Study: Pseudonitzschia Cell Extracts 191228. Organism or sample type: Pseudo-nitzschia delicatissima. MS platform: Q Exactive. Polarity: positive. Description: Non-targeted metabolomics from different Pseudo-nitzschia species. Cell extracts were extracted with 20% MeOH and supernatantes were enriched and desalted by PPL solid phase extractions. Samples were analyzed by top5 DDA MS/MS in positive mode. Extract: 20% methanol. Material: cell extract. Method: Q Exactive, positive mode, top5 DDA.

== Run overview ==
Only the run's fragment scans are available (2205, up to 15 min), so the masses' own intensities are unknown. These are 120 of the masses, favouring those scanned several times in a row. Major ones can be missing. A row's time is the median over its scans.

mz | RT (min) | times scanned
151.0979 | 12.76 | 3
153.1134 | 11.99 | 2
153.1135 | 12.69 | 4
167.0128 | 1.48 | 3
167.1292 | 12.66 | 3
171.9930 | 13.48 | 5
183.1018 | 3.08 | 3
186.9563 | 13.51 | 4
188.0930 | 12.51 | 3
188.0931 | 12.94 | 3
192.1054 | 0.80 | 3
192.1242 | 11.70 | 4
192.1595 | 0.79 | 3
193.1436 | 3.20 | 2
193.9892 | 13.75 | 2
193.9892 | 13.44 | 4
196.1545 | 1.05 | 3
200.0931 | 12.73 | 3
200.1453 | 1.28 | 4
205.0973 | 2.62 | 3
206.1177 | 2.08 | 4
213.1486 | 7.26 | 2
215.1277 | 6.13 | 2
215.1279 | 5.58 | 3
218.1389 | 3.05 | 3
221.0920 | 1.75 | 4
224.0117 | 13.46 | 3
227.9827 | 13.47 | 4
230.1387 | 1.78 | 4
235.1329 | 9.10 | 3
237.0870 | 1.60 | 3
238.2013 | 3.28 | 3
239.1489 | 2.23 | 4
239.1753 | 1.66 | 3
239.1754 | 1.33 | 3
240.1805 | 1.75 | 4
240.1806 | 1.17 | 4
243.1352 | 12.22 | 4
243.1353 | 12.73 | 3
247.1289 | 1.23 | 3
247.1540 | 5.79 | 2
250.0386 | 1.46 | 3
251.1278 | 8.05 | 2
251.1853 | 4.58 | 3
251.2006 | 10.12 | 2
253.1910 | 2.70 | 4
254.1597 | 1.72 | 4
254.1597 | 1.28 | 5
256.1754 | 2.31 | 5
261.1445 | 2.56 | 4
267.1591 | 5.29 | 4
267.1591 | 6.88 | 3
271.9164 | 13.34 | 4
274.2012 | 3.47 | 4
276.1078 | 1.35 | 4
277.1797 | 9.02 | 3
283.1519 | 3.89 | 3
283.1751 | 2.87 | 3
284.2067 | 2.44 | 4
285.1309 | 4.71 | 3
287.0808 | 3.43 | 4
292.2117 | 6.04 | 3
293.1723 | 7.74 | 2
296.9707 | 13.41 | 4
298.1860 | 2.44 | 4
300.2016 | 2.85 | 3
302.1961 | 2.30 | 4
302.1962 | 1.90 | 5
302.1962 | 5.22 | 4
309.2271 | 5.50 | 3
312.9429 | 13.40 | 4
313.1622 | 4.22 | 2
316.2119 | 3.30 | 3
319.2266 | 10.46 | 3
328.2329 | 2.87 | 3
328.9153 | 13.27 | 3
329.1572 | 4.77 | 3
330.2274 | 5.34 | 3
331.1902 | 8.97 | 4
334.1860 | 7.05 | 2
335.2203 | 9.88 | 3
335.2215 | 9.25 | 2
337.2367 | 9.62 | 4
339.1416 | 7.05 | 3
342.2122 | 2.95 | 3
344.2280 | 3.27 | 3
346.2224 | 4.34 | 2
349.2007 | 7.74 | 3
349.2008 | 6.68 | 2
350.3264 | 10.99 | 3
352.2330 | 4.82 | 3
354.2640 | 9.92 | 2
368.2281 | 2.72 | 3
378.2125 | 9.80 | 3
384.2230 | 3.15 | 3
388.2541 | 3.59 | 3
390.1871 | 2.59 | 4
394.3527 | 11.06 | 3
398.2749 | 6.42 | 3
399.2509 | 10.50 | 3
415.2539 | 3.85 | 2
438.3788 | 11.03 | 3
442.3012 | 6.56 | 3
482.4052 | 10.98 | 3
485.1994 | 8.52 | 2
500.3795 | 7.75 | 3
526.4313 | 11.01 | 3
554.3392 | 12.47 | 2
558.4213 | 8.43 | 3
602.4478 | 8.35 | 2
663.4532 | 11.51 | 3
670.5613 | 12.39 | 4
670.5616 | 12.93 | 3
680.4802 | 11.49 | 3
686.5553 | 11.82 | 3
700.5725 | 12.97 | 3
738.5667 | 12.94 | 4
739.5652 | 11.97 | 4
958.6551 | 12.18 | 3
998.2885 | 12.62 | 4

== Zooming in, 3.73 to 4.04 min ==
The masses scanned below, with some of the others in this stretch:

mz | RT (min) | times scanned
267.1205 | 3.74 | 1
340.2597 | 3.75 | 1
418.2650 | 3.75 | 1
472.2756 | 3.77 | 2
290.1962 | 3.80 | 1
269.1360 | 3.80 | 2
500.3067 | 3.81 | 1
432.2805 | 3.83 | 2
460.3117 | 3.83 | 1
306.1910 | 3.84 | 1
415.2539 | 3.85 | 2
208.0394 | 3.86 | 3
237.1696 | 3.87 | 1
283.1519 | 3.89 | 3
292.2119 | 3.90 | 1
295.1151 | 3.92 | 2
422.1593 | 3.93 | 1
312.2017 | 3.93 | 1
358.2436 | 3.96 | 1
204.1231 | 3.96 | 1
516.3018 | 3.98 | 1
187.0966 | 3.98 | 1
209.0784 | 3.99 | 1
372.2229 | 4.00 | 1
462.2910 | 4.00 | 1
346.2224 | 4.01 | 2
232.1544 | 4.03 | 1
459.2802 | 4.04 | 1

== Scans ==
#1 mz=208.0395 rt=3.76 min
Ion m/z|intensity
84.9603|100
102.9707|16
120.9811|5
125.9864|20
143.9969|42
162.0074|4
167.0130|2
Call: Reads as calcium adduct ion (CaC7H10N3O2+).

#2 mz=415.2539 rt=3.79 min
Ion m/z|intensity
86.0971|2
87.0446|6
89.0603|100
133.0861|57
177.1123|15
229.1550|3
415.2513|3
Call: [M+H]+ of C18H38O10: Nonaethylene glycol, OCCOCCOCCOCCOCCOCCOCCOCCOCCO.
Ranked candidates for C18H38O10 [M+H]+: 92% Nonaethylene glycol, OCCOCCOCCOCCOCCOCCOCCOCCOCCO; 8% none of these
Peak formulas, by exact mass: 415.2513: C18H39O10+ (precursor); 177.1123: C8H17O4+ (*CCOCCOCCOCCO); 133.0861: C6H13O3+ (*CCOCCOCCO); 89.0603: C4H9O2+ (*CCOCCO); 87.0446: C4H7O2+

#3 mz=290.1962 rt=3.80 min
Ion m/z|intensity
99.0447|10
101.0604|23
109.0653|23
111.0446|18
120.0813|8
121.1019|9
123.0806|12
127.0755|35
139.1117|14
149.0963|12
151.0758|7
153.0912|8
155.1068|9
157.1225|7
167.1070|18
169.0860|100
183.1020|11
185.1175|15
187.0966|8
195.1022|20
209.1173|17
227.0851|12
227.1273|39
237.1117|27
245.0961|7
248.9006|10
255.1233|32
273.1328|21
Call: Tentative composition C14H28NO5+.

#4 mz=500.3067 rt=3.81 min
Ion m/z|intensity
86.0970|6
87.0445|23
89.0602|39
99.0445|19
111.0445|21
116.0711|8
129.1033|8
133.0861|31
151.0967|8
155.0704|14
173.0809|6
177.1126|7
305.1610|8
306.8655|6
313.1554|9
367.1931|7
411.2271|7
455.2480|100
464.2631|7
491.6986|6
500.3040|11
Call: Tentative composition C22H46NO11+.
Ranked candidates for C22H42O11 [M+NH4]+: 12% CCOCCOCCOCCOC1COC2C(OCCOCCOCCOCCO)COC12 (in silico); 88% none of these
Peak formulas, by exact mass: 500.3040: C22H46NO11+ (precursor); 177.1126: C8H17O4+; 173.0809: C8H13O4+; 155.0704: C8H11O3+; 151.0967: C6H15O4+; 133.0861: C6H13O3+; 111.0445: C6H7O2+; 99.0445: C5H7O2+; 89.0602: C4H9O2+; 87.0445: C4H7O2+

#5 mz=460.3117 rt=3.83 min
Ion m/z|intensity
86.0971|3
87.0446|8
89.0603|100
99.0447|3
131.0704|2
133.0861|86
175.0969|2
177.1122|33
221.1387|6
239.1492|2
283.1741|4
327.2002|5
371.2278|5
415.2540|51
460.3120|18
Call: [M+NH4]+ of C20H42O10; best candidate, uncertain: PEG-10EO, CCOCCOCCOCCOCCOCCOCCOCCOCCOCCO. Likely class: Organooxygen compounds.
Ranked candidates for C20H42O10 [M+NH4]+: 55% PEG-10EO, CCOCCOCCOCCOCCOCCOCCOCCOCCOCCO; 45% none of these
Peak formulas, by exact mass: 460.3120: C20H46NO10+ (precursor); 415.2540: C18H39O10+ (loss of C2H7N); 371.2278: C16H35O9+ (loss of C4H11NO); 221.1387: C10H21O5+; 177.1122: C8H17O4+; 133.0861: C6H13O3+; 89.0603: C4H9O2+; 87.0446: C4H7O2+

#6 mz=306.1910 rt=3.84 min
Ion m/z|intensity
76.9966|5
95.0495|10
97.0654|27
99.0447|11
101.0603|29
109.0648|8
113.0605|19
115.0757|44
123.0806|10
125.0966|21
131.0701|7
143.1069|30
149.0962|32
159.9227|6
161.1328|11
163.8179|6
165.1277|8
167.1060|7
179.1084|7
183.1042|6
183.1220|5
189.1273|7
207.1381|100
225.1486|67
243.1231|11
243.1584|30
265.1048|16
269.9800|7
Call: C14H28NO6+; most likely C14H24O6 as [M+NH4]+. No structure assigned.
Peak formulas, by exact mass: 243.1231: C12H19O5+; 225.1486: C13H21O3+; 207.1381: C13H19O2+; 189.1273: C13H17O+; 165.1277: C11H17O+; 161.1328: C12H17+; 149.0962: C10H13O+; 143.1069: C8H15O2+ (loss of C6H13NO4); 131.0701: C6H11O3+ (loss of C8H17NO3); 125.0966: C8H13O+ (loss of C6H15NO5); 123.0806: C8H11O+; 115.0757: C6H11O2+ (loss of C8H17NO4); 113.0605: C6H9O2+ (loss of C8H19NO4); 109.0648: C7H9O+; 101.0603: C5H9O2+; 99.0447: C5H7O2+; 97.0654: C6H9O+; 95.0495: C6H7O+

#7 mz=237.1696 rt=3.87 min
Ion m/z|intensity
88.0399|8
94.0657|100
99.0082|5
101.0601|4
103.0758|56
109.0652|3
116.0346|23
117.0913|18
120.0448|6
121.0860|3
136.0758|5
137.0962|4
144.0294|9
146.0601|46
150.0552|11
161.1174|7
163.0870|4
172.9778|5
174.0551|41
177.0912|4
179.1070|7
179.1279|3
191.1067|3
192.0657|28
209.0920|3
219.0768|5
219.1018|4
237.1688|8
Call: Composition C11H25O5+; not identified further. This scan alone may not settle the call. Much of the strong signal is not assigned to this ion.

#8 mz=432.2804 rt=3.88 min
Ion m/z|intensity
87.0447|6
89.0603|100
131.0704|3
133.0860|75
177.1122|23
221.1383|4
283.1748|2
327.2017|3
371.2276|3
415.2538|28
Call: Comes out with scan 2, and together they fit one molecule, C18H38O10, as [M+H]+ there and [M+NH4]+ here. [M+NH4]+ of C18H38O10, probably Nonaethylene glycol, OCCOCCOCCOCCOCCOCCOCCOCCOCCO. Likely class: Organooxygen compounds.
Ranked candidates for C18H38O10 [M+NH4]+: 88% Nonaethylene glycol, OCCOCCOCCOCCOCCOCCOCCOCCOCCO; 12% none of these
Peak formulas, by exact mass: 415.2538: C18H39O10+ (loss of NH3); 221.1383: C10H21O5+ (*CCOCCOCCOCCOCCO); 177.1122: C8H17O4+ (*CCOCCOCCOCCO); 133.0860: C6H13O3+ (*CCOCCOCCO); 89.0603: C4H9O2+ (*CCOCCO); 87.0447: C4H7O2+

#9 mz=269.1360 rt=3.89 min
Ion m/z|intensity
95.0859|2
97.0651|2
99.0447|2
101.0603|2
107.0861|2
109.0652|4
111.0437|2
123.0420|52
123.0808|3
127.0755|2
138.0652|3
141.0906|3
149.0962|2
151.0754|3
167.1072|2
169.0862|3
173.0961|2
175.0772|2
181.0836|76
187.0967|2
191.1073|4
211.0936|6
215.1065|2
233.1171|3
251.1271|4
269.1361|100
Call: Tentative composition C12H22NaO5+.
Peak formulas, by exact mass: 269.1361: C12H22NaO5+ (precursor); 211.0936: C9H16NaO4+ (loss of C3H6O); 191.1073: C12H15O2+; 181.0836: C8H14NaO3+ (loss of C4H8O2); 141.0906: C8H13O2+ (loss of C4H9NaO3); 123.0420: C5H8NaO2+ (loss of C7H14O3); 109.0652: C7H9O+

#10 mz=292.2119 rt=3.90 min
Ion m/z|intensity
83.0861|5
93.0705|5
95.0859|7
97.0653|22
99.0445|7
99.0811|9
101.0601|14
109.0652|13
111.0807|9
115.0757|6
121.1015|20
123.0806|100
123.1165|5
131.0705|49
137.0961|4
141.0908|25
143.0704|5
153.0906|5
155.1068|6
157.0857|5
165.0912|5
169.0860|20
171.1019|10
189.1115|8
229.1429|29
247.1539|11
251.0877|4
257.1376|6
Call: Tentative composition C14H30NO5+.
Peak formulas, by exact mass: 247.1539: C12H23O5+ (loss of C2H7N); 157.0857: C8H13O3+; 155.1068: C9H15O2+; 153.0906: C9H13O2+; 143.0704: C7H11O3+; 141.0908: C8H13O2+; 137.0961: C9H13O+; 131.0705: C6H11O3+ (loss of C8H19NO2); 123.1165: C9H15+; 123.0806: C8H11O+; 121.1015: C9H13+; 115.0757: C6H11O2+ (loss of C8H19NO3); 111.0807: C7H11O+; 109.0652: C7H9O+; 101.0601: C5H9O2+ (loss of C9H21NO3); 99.0811: C6H11O+ (loss of C8H19NO4); 99.0445: C5H7O2+; 97.0653: C6H9O+; 95.0859: C7H11+; 93.0705: C7H9+; 83.0861: C6H11+

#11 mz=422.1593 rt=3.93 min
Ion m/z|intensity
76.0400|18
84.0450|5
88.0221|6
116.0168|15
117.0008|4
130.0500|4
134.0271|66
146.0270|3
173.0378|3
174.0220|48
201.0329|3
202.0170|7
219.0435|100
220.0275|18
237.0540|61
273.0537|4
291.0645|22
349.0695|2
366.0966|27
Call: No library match. Formula candidates: C16H28N3O8S+ 0.58. Assuming C16H28N3O8S+: fragments: 366.0966 C12H20N3O8S+, 291.0645 C10H15N2O6S+, 273.0537 C10H13N2O5S+, 237.0540 C7H13N2O5S+, 220.0275 C7H10NO5S+, 219.0435 C7H11N2O4S+, 202.0170 C7H8NO4S+, 174.0220 C6H8NO3S+, 134.0271 C4H8NO2S+, 130.0500 C5H8NO3+, 117.0008 C4H5O2S+, 116.0168 C4H6NOS+, 88.0221 C3H6NS+, 84.0450 C4H6NO+, 76.0400 C2H6NO2+. Losses from the precursor: C4H8 to 366.0966.

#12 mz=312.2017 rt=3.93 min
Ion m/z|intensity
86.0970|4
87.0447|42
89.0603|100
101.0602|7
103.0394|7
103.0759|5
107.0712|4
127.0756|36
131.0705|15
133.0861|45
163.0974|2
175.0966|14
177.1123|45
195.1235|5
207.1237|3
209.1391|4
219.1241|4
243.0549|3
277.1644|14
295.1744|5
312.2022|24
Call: C13H30NO7+; most likely C13H26O7 as [M+NH4]+. No structure assigned.
Ranked candidates for C13H26O7 [M+NH4]+: 29% COCCOCCOCCOCCOCCC(=O)OC; 4% OCCOCCOCCOCCOCCOCC1CO1; 4% COCCOCCOCCOCCOCCOCC=O; 63% none of these
Peak formulas, by exact mass: 312.2022: C13H30NO7+ (precursor); 277.1644: C13H25O6+ (loss of H2O + NH3); 209.1391: C9H21O5+ (loss of C4H9NO2); 195.1235: C8H19O5+ (loss of C5H11NO2); 177.1123: C8H17O4+ (loss of C5H13NO3); 133.0861: C6H13O3+ (loss of C7H17NO4); 131.0705: C6H11O3+; 127.0756: C7H11O2+; 103.0759: C5H11O2+; 103.0394: C4H7O3+; 101.0602: C5H9O2+; 89.0603: C4H9O2+; 87.0447: C4H7O2+

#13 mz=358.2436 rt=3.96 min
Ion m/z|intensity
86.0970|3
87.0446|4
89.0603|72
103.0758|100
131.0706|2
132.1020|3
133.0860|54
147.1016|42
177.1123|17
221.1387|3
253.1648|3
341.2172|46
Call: [M+NH4]+ of C15H32O8, probably COCCOCCOCCOCCOCCOCCOCCO. Likely class: Organooxygen compounds.
Ranked candidates for C15H32O8 [M+NH4]+: 76% COCCOCCOCCOCCOCCOCCOCCO; 24% none of these
Peak formulas, by exact mass: 341.2172: C15H33O8+ (loss of NH3); 177.1123: C8H17O4+; 147.1016: C7H15O3+ (*CCOCCOCCOC); 133.0860: C6H13O3+; 103.0758: C5H11O2+ (*CCOCCOC); 89.0603: C4H9O2+; 87.0446: C4H7O2+

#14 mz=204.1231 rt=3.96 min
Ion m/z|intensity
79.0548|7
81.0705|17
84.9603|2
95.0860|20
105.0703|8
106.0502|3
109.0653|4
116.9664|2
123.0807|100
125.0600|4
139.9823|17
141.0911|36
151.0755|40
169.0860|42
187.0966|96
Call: Composition C9H18NO4+; not identified further.
Peak formulas, by exact mass: 187.0966: C9H15O4+ (loss of NH3); 169.0860: C9H13O3+ (loss of H2O + NH3); 151.0755: C9H11O2+ (loss of 2 H2O + NH3); 141.0911: C8H13O2+ (loss of CH5NO2); 125.0600: C7H9O2+; 123.0807: C8H11O+; 105.0703: C8H9+; 95.0860: C7H11+ (loss of C2H7NO4); 81.0705: C6H9+ (loss of C3H9NO4); 79.0548: C6H7+

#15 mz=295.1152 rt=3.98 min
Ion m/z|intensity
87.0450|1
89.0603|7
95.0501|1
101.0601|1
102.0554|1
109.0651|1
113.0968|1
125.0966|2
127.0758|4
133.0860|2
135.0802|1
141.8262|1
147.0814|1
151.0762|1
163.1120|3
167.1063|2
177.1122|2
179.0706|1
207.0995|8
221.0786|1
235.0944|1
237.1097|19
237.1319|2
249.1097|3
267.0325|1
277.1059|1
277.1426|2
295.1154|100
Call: Tentative composition C13H20NaO6+.
Peak formulas, by exact mass: 295.1154: C13H20NaO6+ (precursor); 277.1059: C13H18NaO5+ (loss of H2O); 249.1097: C12H18NaO4+ (loss of CH2O2); 237.1097: C11H18NaO4+ (loss of C2H2O2); 235.0944: C11H16NaO4+ (loss of C2H4O2); 221.0786: C10H14NaO4+ (loss of C3H6O2); 207.0995: C10H16NaO3+ (loss of C3H4O3); 179.0706: C10H11O3+; 177.1122: C8H17O4+ (loss of C5H3NaO2); 167.1063: C10H15O2+ (loss of C3H5NaO4); 163.1120: C11H15O+ (loss of C2H5NaO5); 151.0762: C9H11O2+ (loss of C4H9NaO4); 147.0814: C10H11O+; 135.0802: C9H11O+ (loss of C4H9NaO5); 133.0860: C6H13O3+ (loss of C7H7NaO3); 127.0758: C7H11O2+ (loss of C6H9NaO4); 125.0966: C8H13O+ (loss of C5H7NaO5); 113.0968: C7H13O+ (loss of C6H7NaO5); 109.0651: C7H9O+ (loss of C6H11NaO5); 101.0601: C5H9O2+ (loss of C8H11NaO4); 95.0501: C6H7O+; 89.0603: C4H9O2+; 87.0450: C4H7O2+

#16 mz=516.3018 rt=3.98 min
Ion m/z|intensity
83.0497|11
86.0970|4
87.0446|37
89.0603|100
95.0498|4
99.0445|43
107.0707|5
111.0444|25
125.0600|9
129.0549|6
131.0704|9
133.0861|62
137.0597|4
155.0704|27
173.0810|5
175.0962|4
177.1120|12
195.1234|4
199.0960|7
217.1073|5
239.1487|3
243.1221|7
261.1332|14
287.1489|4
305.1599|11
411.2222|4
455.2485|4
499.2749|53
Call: Tentative composition C22H46NO12+.
Ranked candidates for C22H42O12 [M+NH4]+: 28% OCCOCCOCCOCCOC1COC2C(OCCOCCOCCOCCO)COC12; 6% O=C(CCCCC(=O)OCCOCCOCCOCCO)OCCOCCOCCOCCO; 3% OCCOCCOCCOCCOCCOC1COC2C(OCCOCCOCCO)COC12 (in silico); 63% none of these
Peak formulas, by exact mass: 499.2749: C22H43O12+ (loss of NH3); 455.2485: C20H39O11+ (loss of C2H7NO); 261.1332: C12H21O6+; 217.1073: C10H17O5+; 199.0960: C10H15O4+; 195.1234: C8H19O5+; 177.1120: C8H17O4+; 175.0962: C8H15O4+; 173.0810: C8H13O4+; 155.0704: C8H11O3+; 133.0861: C6H13O3+; 131.0704: C6H11O3+; 129.0549: C6H9O3+; 125.0600: C7H9O2+; 111.0444: C6H7O2+; 107.0707: C4H11O3+; 99.0445: C5H7O2+; 89.0603: C4H9O2+; 87.0446: C4H7O2+; 83.0497: C5H7O+

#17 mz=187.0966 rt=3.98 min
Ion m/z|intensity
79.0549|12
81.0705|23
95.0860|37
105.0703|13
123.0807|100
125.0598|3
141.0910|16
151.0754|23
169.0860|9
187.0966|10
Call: Composition C9H15O4+; not identified further.
Peak formulas, by exact mass: 187.0966: C9H15O4+ (precursor); 169.0860: C9H13O3+ (loss of H2O); 151.0754: C9H11O2+ (loss of 2 H2O); 141.0910: C8H13O2+ (loss of CH2O2); 123.0807: C8H11O+ (loss of CH2O2 + H2O); 105.0703: C8H9+; 95.0860: C7H11+ (loss of C2H4O4); 81.0705: C6H9+ (loss of C3H6O4); 79.0549: C6H7+ (loss of C3H8O4)

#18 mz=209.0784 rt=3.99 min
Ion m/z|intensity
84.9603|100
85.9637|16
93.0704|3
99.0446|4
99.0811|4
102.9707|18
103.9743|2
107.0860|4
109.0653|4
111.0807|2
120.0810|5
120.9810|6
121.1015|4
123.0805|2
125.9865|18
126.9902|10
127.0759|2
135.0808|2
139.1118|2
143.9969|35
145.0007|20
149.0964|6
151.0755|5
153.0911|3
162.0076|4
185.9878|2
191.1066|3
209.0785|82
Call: Composition C9H14NaO4+; not identified further. Another ion of the same compound would help confirm this. Much of the strong signal is not assigned to this ion.

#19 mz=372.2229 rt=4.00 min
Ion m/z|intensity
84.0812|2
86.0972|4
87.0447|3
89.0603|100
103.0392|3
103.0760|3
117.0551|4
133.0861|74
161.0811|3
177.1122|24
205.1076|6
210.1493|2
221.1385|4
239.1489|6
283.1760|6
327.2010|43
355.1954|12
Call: C15H34NO9+; most likely C15H30O9 as [M+NH4]+. No structure assigned. Likely class: Carboxylic acids and derivatives.
Ranked candidates for C15H30O9 [M+NH4]+: 43% O=C(O)CCOCCOCCOCCOCCOCCOCCO; 9% COC(=O)COCCOCCOCCOCCOCCOCCO; 48% none of these
Peak formulas, by exact mass: 283.1760: C12H27O7+ (loss of C3H7NO2); 239.1489: C10H23O6+ (loss of C5H11NO3); 221.1385: C10H21O5+ (loss of C5H13NO4); 177.1122: C8H17O4+ (loss of C7H17NO5); 133.0861: C6H13O3+; 89.0603: C4H9O2+

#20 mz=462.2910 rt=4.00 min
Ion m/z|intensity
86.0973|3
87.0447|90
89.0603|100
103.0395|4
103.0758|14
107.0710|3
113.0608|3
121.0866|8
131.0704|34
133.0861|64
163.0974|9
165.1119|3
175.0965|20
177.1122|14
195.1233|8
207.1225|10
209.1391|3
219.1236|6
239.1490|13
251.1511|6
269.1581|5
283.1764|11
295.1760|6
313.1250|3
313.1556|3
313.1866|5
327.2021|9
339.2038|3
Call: [M+NH4]+ of C19H40O11; a weak lead is OCCOCCOCCOCCOCCOCCOCCOCCOCCOCO or something close to it.
Peak formulas, by exact mass: 327.2021: C14H31O8+ (loss of C5H13NO3); 313.1866: C13H29O8+ (loss of C6H15NO3); 283.1764: C12H27O7+ (loss of C7H17NO4); 239.1490: C10H23O6+; 219.1236: C10H19O5+; 207.1225: C9H19O5+; 195.1233: C8H19O5+; 177.1122: C8H17O4+; 175.0965: C8H15O4+; 163.0974: C7H15O4+; 133.0861: C6H13O3+; 131.0704: C6H11O3+; 121.0866: C5H13O3+; 103.0758: C5H11O2+; 89.0603: C4H9O2+; 87.0447: C4H7O2+

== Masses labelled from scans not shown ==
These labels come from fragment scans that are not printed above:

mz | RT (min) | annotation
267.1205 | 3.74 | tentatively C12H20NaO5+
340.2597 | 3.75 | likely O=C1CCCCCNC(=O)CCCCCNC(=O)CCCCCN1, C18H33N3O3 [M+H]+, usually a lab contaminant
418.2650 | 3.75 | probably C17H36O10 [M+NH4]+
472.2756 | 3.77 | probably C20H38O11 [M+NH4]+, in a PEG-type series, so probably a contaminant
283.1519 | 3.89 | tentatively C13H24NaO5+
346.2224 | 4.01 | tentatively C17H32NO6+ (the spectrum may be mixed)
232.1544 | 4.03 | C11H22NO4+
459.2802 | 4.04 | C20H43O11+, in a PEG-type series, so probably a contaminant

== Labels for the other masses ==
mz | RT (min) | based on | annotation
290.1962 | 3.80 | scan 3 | tentatively C14H28NO5+
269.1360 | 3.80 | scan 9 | tentatively C12H22NaO5+
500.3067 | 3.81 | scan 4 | tentatively C22H46NO11+
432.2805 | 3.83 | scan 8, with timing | probably [M+NH4]+ of the molecule that gives 415.2539 (Nonaethylene glycol), usually a lab contaminant
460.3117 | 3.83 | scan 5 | tentatively PEG-10EO, C20H42O10 [M+NH4]+, usually a lab contaminant
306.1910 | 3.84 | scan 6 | probably C14H24O6 [M+NH4]+
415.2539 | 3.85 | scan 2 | Nonaethylene glycol, C18H38O10 [M+H]+, usually a lab contaminant
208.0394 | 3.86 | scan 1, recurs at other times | probably a calcium adduct ion (perhaps background, or a peak's tail)
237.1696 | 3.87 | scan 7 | probably C11H25O5+ (the spectrum may be mixed)
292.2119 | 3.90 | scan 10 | tentatively C14H30NO5+
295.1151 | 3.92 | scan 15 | tentatively C13H20NaO6+
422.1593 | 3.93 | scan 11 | unlabelled
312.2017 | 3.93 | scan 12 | probably C13H26O7 [M+NH4]+
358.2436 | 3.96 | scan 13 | likely COCCOCCOCCOCCOCCOCCOCCO, C15H32O8 [M+NH4]+, usually a lab contaminant
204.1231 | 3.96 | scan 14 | C9H18NO4+
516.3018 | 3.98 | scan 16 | tentatively C22H46NO12+, in a PEG-type series, so probably a contaminant
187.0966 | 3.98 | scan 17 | C9H15O4+
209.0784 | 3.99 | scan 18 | probably C9H14NaO4+ (the spectrum may be mixed)
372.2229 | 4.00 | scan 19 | probably C15H30O9 [M+NH4]+
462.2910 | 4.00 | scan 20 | tentatively OCCOCCOCCOCCOCCOCCOCCOCCOCCOCO or an isomer, C19H40O11 [M+NH4]+, usually a lab contaminant

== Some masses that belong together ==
- At 3.85 min, 2 masses probably come from one molecule, Nonaethylene glycol (C18H38O10), usually a lab contaminant: 415.2539 [M+H]+ and 432.2805 [M+NH4]+.